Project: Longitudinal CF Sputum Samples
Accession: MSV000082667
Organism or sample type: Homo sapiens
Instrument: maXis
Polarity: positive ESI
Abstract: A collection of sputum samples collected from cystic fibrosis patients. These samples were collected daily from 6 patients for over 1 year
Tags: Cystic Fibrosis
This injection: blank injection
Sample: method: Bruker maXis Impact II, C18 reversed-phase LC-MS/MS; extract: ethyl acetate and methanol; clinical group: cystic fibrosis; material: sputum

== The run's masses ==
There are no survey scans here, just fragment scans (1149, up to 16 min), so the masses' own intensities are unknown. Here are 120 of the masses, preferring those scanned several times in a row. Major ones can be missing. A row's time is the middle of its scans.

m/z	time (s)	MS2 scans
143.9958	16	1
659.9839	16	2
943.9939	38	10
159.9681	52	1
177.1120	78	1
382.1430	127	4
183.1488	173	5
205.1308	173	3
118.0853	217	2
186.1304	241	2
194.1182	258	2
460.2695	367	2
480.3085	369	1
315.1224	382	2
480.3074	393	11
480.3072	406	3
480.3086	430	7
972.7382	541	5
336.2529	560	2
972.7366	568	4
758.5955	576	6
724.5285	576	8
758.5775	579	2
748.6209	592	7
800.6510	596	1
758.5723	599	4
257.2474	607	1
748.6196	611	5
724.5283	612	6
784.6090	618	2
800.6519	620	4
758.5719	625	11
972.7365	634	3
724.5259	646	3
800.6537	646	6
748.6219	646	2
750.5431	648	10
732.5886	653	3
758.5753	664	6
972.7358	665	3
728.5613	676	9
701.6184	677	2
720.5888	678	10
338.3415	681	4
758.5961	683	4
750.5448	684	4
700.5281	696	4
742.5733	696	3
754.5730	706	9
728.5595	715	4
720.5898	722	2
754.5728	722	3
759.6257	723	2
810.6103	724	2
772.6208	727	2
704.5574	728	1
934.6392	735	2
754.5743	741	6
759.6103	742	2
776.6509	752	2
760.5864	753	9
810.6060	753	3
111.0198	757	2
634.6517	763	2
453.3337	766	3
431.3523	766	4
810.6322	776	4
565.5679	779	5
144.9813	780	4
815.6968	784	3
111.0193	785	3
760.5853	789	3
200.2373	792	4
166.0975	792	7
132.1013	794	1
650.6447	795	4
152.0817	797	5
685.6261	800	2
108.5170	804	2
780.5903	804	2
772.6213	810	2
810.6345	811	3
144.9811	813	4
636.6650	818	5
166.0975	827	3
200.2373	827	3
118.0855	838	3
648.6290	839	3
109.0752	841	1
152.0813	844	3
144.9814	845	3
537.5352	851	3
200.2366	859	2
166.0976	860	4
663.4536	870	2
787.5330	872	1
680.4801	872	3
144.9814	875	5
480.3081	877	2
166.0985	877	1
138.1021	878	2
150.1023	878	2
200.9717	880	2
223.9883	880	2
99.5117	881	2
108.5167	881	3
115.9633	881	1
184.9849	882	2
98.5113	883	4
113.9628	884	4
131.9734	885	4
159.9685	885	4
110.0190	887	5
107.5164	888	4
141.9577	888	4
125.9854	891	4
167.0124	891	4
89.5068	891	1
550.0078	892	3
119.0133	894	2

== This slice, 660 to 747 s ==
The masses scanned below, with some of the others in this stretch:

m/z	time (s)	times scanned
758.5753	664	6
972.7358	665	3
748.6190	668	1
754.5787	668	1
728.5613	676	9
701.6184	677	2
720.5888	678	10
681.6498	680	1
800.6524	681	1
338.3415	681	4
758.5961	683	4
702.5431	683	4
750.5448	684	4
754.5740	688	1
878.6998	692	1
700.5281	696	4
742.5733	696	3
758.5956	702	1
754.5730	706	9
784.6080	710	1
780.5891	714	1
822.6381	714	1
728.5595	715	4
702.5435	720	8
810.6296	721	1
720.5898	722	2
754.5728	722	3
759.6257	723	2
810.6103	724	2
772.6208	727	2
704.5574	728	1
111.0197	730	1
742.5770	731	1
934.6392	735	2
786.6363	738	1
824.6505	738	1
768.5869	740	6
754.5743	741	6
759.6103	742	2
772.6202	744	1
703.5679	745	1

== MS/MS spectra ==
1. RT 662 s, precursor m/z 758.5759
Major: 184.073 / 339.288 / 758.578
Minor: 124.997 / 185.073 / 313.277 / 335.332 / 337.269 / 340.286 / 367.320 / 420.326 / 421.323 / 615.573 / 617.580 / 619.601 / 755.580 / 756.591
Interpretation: Likely formula C42H80NO8P ([M+H]+, ion C42H81NO8P+). Estimated probability 0.88. Class: Glycerophospholipids.
Assigned peaks: 339.288 C21H39O3+ | 420.326 C22H47NO4P+ | 619.601 C41H79O3+ (CH2NO5P lost)

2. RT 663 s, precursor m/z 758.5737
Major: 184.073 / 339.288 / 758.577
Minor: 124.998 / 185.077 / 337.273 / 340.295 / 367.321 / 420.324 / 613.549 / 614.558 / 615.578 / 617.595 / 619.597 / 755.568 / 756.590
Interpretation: Likely formula C42H80NO8P ([M+H]+, ion C42H81NO8P+). Estimated probability 0.87. Class: Glycerophospholipids.
Assigned peaks: 337.273 C21H37O3+ | 339.288 C21H39O3+

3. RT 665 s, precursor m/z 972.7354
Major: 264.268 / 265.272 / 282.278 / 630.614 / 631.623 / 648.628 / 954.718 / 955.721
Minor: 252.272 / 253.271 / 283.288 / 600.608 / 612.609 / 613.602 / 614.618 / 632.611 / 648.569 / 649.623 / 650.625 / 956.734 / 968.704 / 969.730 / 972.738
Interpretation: Likely formula C54H101NO13 ([M+H]+, ion C54H102NO13+). Estimated probability 0.95. Class: Sphingolipids.
Assigned peaks: 264.268 C18H34N+ | 282.278 C18H36NO+ | 612.609 C42H78NO+ | 630.614 C42H80NO2+ | 648.628 C42H82NO3+ | 954.718 C54H100NO12+ (H2O lost) | 972.738 C54H102NO13+ (precursor)

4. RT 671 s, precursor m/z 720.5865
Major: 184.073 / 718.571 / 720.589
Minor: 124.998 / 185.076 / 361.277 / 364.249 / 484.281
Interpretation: Level 3: PC O-32:0 | C40H82NO7P | [M+H]+. Sum composition; the individual chains are not resolved.

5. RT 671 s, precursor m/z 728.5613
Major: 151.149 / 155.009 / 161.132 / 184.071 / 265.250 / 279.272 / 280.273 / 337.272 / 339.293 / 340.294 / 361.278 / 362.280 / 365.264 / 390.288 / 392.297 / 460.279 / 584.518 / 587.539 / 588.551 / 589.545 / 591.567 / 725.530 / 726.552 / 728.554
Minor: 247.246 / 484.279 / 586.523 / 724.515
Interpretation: Tentative composition C41H79NO7P+. Estimated probability 0.74. Class: Glycerophospholipids.
Assigned peaks: 151.149 C11H19+ | 155.009 C3H8O5P+ | 161.132 C12H17+ | 265.250 C18H33O+ | 337.272 C21H37O3+ | 365.264 C22H37O4+ | 460.279 C23H43NO6P+ | 587.539 C39H71O3+ (C2H8NO4P lost) | 591.567 C39H75O3+ (C2H4NO4P lost)

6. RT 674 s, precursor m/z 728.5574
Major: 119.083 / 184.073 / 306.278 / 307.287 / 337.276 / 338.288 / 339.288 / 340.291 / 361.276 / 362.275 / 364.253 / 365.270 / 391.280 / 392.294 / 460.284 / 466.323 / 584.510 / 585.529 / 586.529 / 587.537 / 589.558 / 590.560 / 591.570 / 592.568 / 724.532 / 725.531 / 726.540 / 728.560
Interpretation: Tentative composition C41H79NO7P+. Estimated probability 0.74. Class: Glycerophospholipids.
Assigned peaks: 306.278 C20H36NO+ | 339.288 C21H39O3+ | 365.270 C22H37O4+ | 391.280 C24H39O4+ | 460.284 C23H43NO6P+ | 584.510 C35H71NO3P+ (C6H8O4 lost) | 586.529 C35H73NO3P+ (C6H6O4 lost) | 587.537 C39H71O3+ (C2H8NO4P lost) | 589.558 C39H73O3+ (C2H6NO4P lost) | 591.570 C39H75O3+ (C2H4NO4P lost) | 592.568 C38H74NO3+ (C3H5O4P lost) | 728.560 C41H79NO7P+ (precursor)

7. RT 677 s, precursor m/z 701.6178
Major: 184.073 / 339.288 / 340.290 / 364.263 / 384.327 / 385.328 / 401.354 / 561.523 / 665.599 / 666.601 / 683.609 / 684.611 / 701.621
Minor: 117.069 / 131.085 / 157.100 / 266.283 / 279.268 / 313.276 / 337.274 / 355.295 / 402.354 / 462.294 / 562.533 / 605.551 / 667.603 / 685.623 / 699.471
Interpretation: Likely formula C44H80N2O4 ([M+H]+, ion C44H81N2O4+). A better scan would help confirm this. Estimated probability 0.75.
Ranked candidates for C44H80N2O4 [M+H]+: CCCCCCC(O)CCCCCCCCCCC(=O)NCc1cccc(CNC(=O)CCCCCCCCCCC(O)CCCCCC)c1: 21% | 1-N,3-N-bis(12-hydroxyoctadecyl)benzene-1,3-dicarboxamide, CCCCCCC(O)CCCCCCCCCCCNC(=O)c1cccc(C(=O)NCCCCCCCCCCCC(O)CCCCCC)c1: 5% | CCCCCCCCCCCCCCCC(O)CC(=O)NCc1cccc(CNC(=O)CC(O)CCCCCCCCCCCCCCC)c1: 4% | CCCCCCCCCCCCCCCC(O)CC(=O)NCc1ccccc1CNC(=O)CC(O)CCCCCCCCCCCCCCC: 3% | other: 67%
Assigned peaks: 117.069 C9H9+ | 131.085 C10H11+ | 266.283 C18H36N+ | 337.274 C21H37O3+ | 339.288 C21H39O3+ | 355.295 C20H39N2O3+ | 364.263 C25H34NO+ | 384.327 C26H42NO+ | 401.354 C26H45N2O+ | 561.523 C37H69O3+ (C7H12N2O lost) | 665.599 C44H77N2O2+ (2 H2O lost) | 683.609 C44H79N2O3+ (H2O lost) | 701.621 C44H81N2O4+ (precursor)

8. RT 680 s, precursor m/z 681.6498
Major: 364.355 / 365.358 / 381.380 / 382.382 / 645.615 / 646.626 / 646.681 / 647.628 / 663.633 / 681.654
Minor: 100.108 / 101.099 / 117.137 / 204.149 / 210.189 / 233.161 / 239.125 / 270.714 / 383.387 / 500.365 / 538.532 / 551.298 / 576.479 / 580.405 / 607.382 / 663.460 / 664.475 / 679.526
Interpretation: Tentative composition C42H85N2O4+.

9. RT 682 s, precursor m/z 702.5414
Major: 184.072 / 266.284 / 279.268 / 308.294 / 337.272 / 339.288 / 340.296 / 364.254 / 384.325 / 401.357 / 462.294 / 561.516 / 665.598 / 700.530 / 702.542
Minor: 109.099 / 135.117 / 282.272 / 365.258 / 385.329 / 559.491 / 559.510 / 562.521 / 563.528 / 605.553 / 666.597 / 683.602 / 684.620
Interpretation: Composition C39H77NO7P+; not identified further. Estimated probability 0.95. Class: Glycerophospholipids.
Assigned peaks: 109.099 C8H13+ | 135.117 C10H15+ | 266.284 C18H36N+ | 279.268 C19H35O+ | 308.294 C20H38NO+ | 337.272 C21H37O3+ | 339.288 C21H39O3+ | 384.325 C26H42NO+ | 462.294 C23H45NO6P+ | 559.510 C37H67O3+ | 562.521 C36H68NO3+ (C3H9O4P lost) | 605.553 C39H73O4+ (H4NO3P lost) | 702.542 C39H77NO7P+ (precursor)

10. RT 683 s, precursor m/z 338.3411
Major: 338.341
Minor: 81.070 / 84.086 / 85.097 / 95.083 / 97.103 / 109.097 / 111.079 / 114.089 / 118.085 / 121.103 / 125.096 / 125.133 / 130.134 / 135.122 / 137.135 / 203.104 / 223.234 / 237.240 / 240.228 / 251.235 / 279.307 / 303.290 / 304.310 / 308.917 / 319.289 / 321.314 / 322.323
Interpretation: Likely the lipid FA 22:1 amide (C22H43NO, [M+H]+).

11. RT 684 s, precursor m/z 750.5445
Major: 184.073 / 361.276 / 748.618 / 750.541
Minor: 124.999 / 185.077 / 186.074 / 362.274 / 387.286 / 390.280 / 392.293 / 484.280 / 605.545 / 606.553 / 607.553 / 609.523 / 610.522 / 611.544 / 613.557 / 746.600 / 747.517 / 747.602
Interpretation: Composition C43H77NO7P+; not identified further. Estimated probability 0.96. Class: Glycerophospholipids.
Assigned peaks: 390.280 C27H36NO+ | 613.557 C41H73O3+ (C2H4NO4P lost) | 750.541 C43H77NO7P+ (precursor)

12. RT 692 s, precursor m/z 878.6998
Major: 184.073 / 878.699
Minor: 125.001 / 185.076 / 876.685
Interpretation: Likely formula C52H96NO7P ([M+H]+, ion C52H97NO7P+). Estimated probability 0.87.

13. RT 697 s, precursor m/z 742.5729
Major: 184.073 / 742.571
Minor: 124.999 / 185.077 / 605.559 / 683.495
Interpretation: Likely formula C42H80NO7P ([M+H]+, ion C42H81NO7P+). Estimated probability 0.93. Class: Glycerophospholipids.
Assigned peaks: 683.495 C39H72O7P+ (C3H9N lost) | 742.571 C42H81NO7P+ (precursor)

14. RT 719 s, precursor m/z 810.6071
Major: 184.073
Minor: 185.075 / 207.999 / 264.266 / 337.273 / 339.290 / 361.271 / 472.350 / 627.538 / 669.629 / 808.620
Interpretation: Tentative composition C46H85NO8P+. Estimated probability 0.51.
Assigned peaks: 207.999 C5H7NO6P+ | 337.273 C21H37O3+

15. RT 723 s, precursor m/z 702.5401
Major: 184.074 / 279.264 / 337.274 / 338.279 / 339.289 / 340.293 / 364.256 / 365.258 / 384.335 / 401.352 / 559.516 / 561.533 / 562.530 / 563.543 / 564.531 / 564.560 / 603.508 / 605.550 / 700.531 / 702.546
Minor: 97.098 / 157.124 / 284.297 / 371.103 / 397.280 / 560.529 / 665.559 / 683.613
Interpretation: Tentative composition C39H77NO7P+. Estimated probability 0.74. Class: Glycerophospholipids.
Assigned peaks: 337.274 C21H37O3+ | 339.289 C21H39O3+ | 561.533 C34H74O3P+ (C5H3NO4 lost) | 562.530 C33H73NO3P+ (C6H4O4 lost) | 563.543 C37H71O3+ (C2H6NO4P lost) | 564.531 C36H70NO3+ (C3H7O4P lost) | 603.508 C35H72O5P+ (C4H5NO2 lost) | 605.550 C39H73O4+ (H4NO3P lost) | 702.546 C39H77NO7P+ (precursor)

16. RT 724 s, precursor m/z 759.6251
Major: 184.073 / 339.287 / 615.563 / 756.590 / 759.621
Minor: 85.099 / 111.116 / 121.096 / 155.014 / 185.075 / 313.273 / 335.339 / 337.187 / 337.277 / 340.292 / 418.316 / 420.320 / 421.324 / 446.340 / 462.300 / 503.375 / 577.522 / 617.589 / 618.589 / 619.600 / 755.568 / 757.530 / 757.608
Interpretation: Candidate ion formulas, none certain: C46H83N2O6+, score 0.15.

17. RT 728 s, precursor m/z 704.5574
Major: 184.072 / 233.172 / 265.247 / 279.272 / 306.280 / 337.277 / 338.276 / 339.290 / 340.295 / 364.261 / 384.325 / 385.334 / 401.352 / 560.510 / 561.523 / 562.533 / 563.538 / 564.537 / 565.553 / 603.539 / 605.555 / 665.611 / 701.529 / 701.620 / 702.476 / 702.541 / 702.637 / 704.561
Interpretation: Tentative composition C39H79NO7P+. Estimated probability 0.74. Class: Glycerophospholipids.
Assigned peaks: 306.280 C20H36NO+ | 339.290 C21H39O3+ | 384.325 C26H42NO+ | 560.510 C33H71NO3P+ (C6H8O4 lost) | 561.523 C37H69O3+ | 562.533 C33H73NO3P+ (C6H6O4 lost) | 563.538 C37H71O3+ (C2H8NO4P lost) | 564.537 C36H70NO3+ (C3H9O4P lost) | 565.553 C37H73O3+ (C2H6NO4P lost) | 603.539 C39H71O4+ | 704.561 C39H79NO7P+ (precursor)

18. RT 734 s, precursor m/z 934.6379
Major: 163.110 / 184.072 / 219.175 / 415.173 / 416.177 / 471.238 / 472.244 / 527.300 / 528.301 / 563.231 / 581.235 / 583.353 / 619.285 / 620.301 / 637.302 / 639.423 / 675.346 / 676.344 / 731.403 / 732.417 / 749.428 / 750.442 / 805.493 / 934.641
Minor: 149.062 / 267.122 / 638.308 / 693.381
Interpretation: [M+NH4]+ of C56H84O10, probably CC(C)(C)c1cc(CCC(=O)OCC(CO)(COC(=O)CCc2cc(C(C)(C)C)c(O)c(C(C)(C)C)c2)COC(=O)CCc2cc(C(C)(C)C)c(O)c(C(C)(C)C)c2)cc(C(C)(C)C)c1O. A better scan would help confirm this. Estimated probability 0.70.
Ranked candidates for C56H84O10 [M+NH4]+: CC(C)(C)c1cc(CCC(=O)OCC(CO)(COC(=O)CCc2cc(C(C)(C)C)c(O)c(C(C)(C)C)c2)COC(=O)CCc2cc(C(C)(C)C)c(O)c(C(C)(C)C)c2)cc(C(C)(C)C)c1O: 70% | other: 30%
Assigned peaks: 163.110 C11H15O+ | 219.175 C15H23O+ (*Cc1cc(C(C)(C)C)c(O)c(C(C)(C)C)c1) | 267.122 C14H19O5+ | 415.173 C23H27O7+ | 471.238 C27H35O7+ | 527.300 C31H43O7+ | 581.235 C32H37O10+ | 637.302 C36H45O10+ | 639.423 C39H59O7+ | 749.428 C44H61O10+ (C12H27N lost) | 805.493 C48H69O10+ (C8H19N lost) | 934.641 C56H88NO10+ (precursor)

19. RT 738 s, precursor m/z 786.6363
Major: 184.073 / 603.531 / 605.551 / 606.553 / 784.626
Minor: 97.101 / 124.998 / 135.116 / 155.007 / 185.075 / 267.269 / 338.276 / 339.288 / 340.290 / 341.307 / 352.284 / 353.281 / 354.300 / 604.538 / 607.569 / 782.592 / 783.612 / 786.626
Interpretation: Tentative composition C45H89NO7P+. Estimated probability 0.58.
Assigned peaks: 339.288 C21H39O3+ | 352.284 C21H38NO3+ | 603.531 C39H71O4+ | 605.551 C39H73O4+ (C6H16NO3P lost) | 786.626 C45H89NO7P+ (precursor)

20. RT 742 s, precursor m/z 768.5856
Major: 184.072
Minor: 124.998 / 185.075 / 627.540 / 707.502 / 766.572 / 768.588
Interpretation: ether phosphatidylcholine; PC O-36:4; C44H82NO7P; [M+H]+.

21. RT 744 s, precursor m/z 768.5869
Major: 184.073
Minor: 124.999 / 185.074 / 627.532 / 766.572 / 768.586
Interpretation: ether phosphatidylcholine; PC O-36:4; C44H82NO7P; [M+H]+. Sum composition; the individual chains are not resolved.

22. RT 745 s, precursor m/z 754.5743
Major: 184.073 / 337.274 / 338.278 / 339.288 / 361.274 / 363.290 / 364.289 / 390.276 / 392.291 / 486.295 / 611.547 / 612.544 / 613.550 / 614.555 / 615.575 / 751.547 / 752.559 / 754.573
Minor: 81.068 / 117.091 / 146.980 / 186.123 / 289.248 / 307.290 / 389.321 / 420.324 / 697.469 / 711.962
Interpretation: Composition C43H81NO7P+; not identified further. Estimated probability 0.94. Class: Glycerophospholipids.
Assigned peaks: 81.068 C6H9+ | 117.091 C6H13O2+ | 337.274 C21H37O3+ | 339.288 C21H39O3+ | 361.274 C23H37O3+ | 363.290 C23H39O3+ | 389.321 C29H41+ | 420.324 C22H47NO4P+ | 486.295 C25H45NO6P+ | 611.547 C38H76O3P+ (C5H5NO4 lost) | 612.544 C37H75NO3P+ (C6H6O4 lost) | 613.550 C41H73O3+ (C2H8NO4P lost) | 615.575 C41H75O3+ (C2H6NO4P lost) | 754.573 C43H81NO7P+ (precursor)

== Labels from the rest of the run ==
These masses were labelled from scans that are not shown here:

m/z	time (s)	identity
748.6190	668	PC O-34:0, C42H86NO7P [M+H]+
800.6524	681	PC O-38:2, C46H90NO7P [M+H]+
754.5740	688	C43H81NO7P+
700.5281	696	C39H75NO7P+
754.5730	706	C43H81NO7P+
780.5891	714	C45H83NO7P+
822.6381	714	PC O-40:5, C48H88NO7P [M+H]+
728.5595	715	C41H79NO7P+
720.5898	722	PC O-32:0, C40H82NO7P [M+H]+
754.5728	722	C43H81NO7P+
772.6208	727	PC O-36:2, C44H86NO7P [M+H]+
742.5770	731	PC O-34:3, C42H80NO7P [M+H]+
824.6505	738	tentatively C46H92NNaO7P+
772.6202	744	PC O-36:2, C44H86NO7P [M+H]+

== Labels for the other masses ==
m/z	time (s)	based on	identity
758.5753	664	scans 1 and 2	probably C42H80NO8P [M+H]+
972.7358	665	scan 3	probably C54H101NO13 [M+H]+
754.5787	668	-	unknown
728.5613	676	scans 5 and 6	tentatively C41H79NO7P+
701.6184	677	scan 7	probably C44H80N2O4 [M+H]+
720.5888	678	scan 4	PC O-32:0, C40H82NO7P [M+H]+
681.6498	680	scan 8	tentatively C42H85N2O4+
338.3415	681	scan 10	likely FA 22:1 amide, C22H43NO [M+H]+, usually a lab contaminant
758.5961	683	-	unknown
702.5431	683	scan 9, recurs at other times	C39H77NO7P+ (perhaps background, or a peak's tail)
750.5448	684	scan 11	C43H77NO7P+
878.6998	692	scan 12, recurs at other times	probably C52H96NO7P [M+H]+ (perhaps background, or a peak's tail)
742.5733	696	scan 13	probably C42H80NO7P [M+H]+
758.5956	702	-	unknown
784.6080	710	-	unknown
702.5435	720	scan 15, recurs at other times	tentatively C39H77NO7P+ (perhaps background, or a peak's tail)
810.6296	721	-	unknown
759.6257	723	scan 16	unknown
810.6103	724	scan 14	tentatively C46H85NO8P+
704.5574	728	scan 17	tentatively C39H79NO7P+
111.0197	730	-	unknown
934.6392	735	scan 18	likely CC(C)(C)c1cc(CCC(=O)OCC(CO)(COC(=O)CCc2cc(C(C)(C)C)c(O)c(C(C)(C)C)c2)COC(=O)CCc2cc(C(C)(C)C)c(O)c(C(C)(C)C)c2)cc(C(C)(C)C)c1O, C56H84O10 [M+NH4]+, usually a lab contaminant
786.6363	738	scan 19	tentatively C45H89NO7P+
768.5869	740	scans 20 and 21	PC O-36:4, C44H82NO7P [M+H]+
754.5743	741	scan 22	C43H81NO7P+
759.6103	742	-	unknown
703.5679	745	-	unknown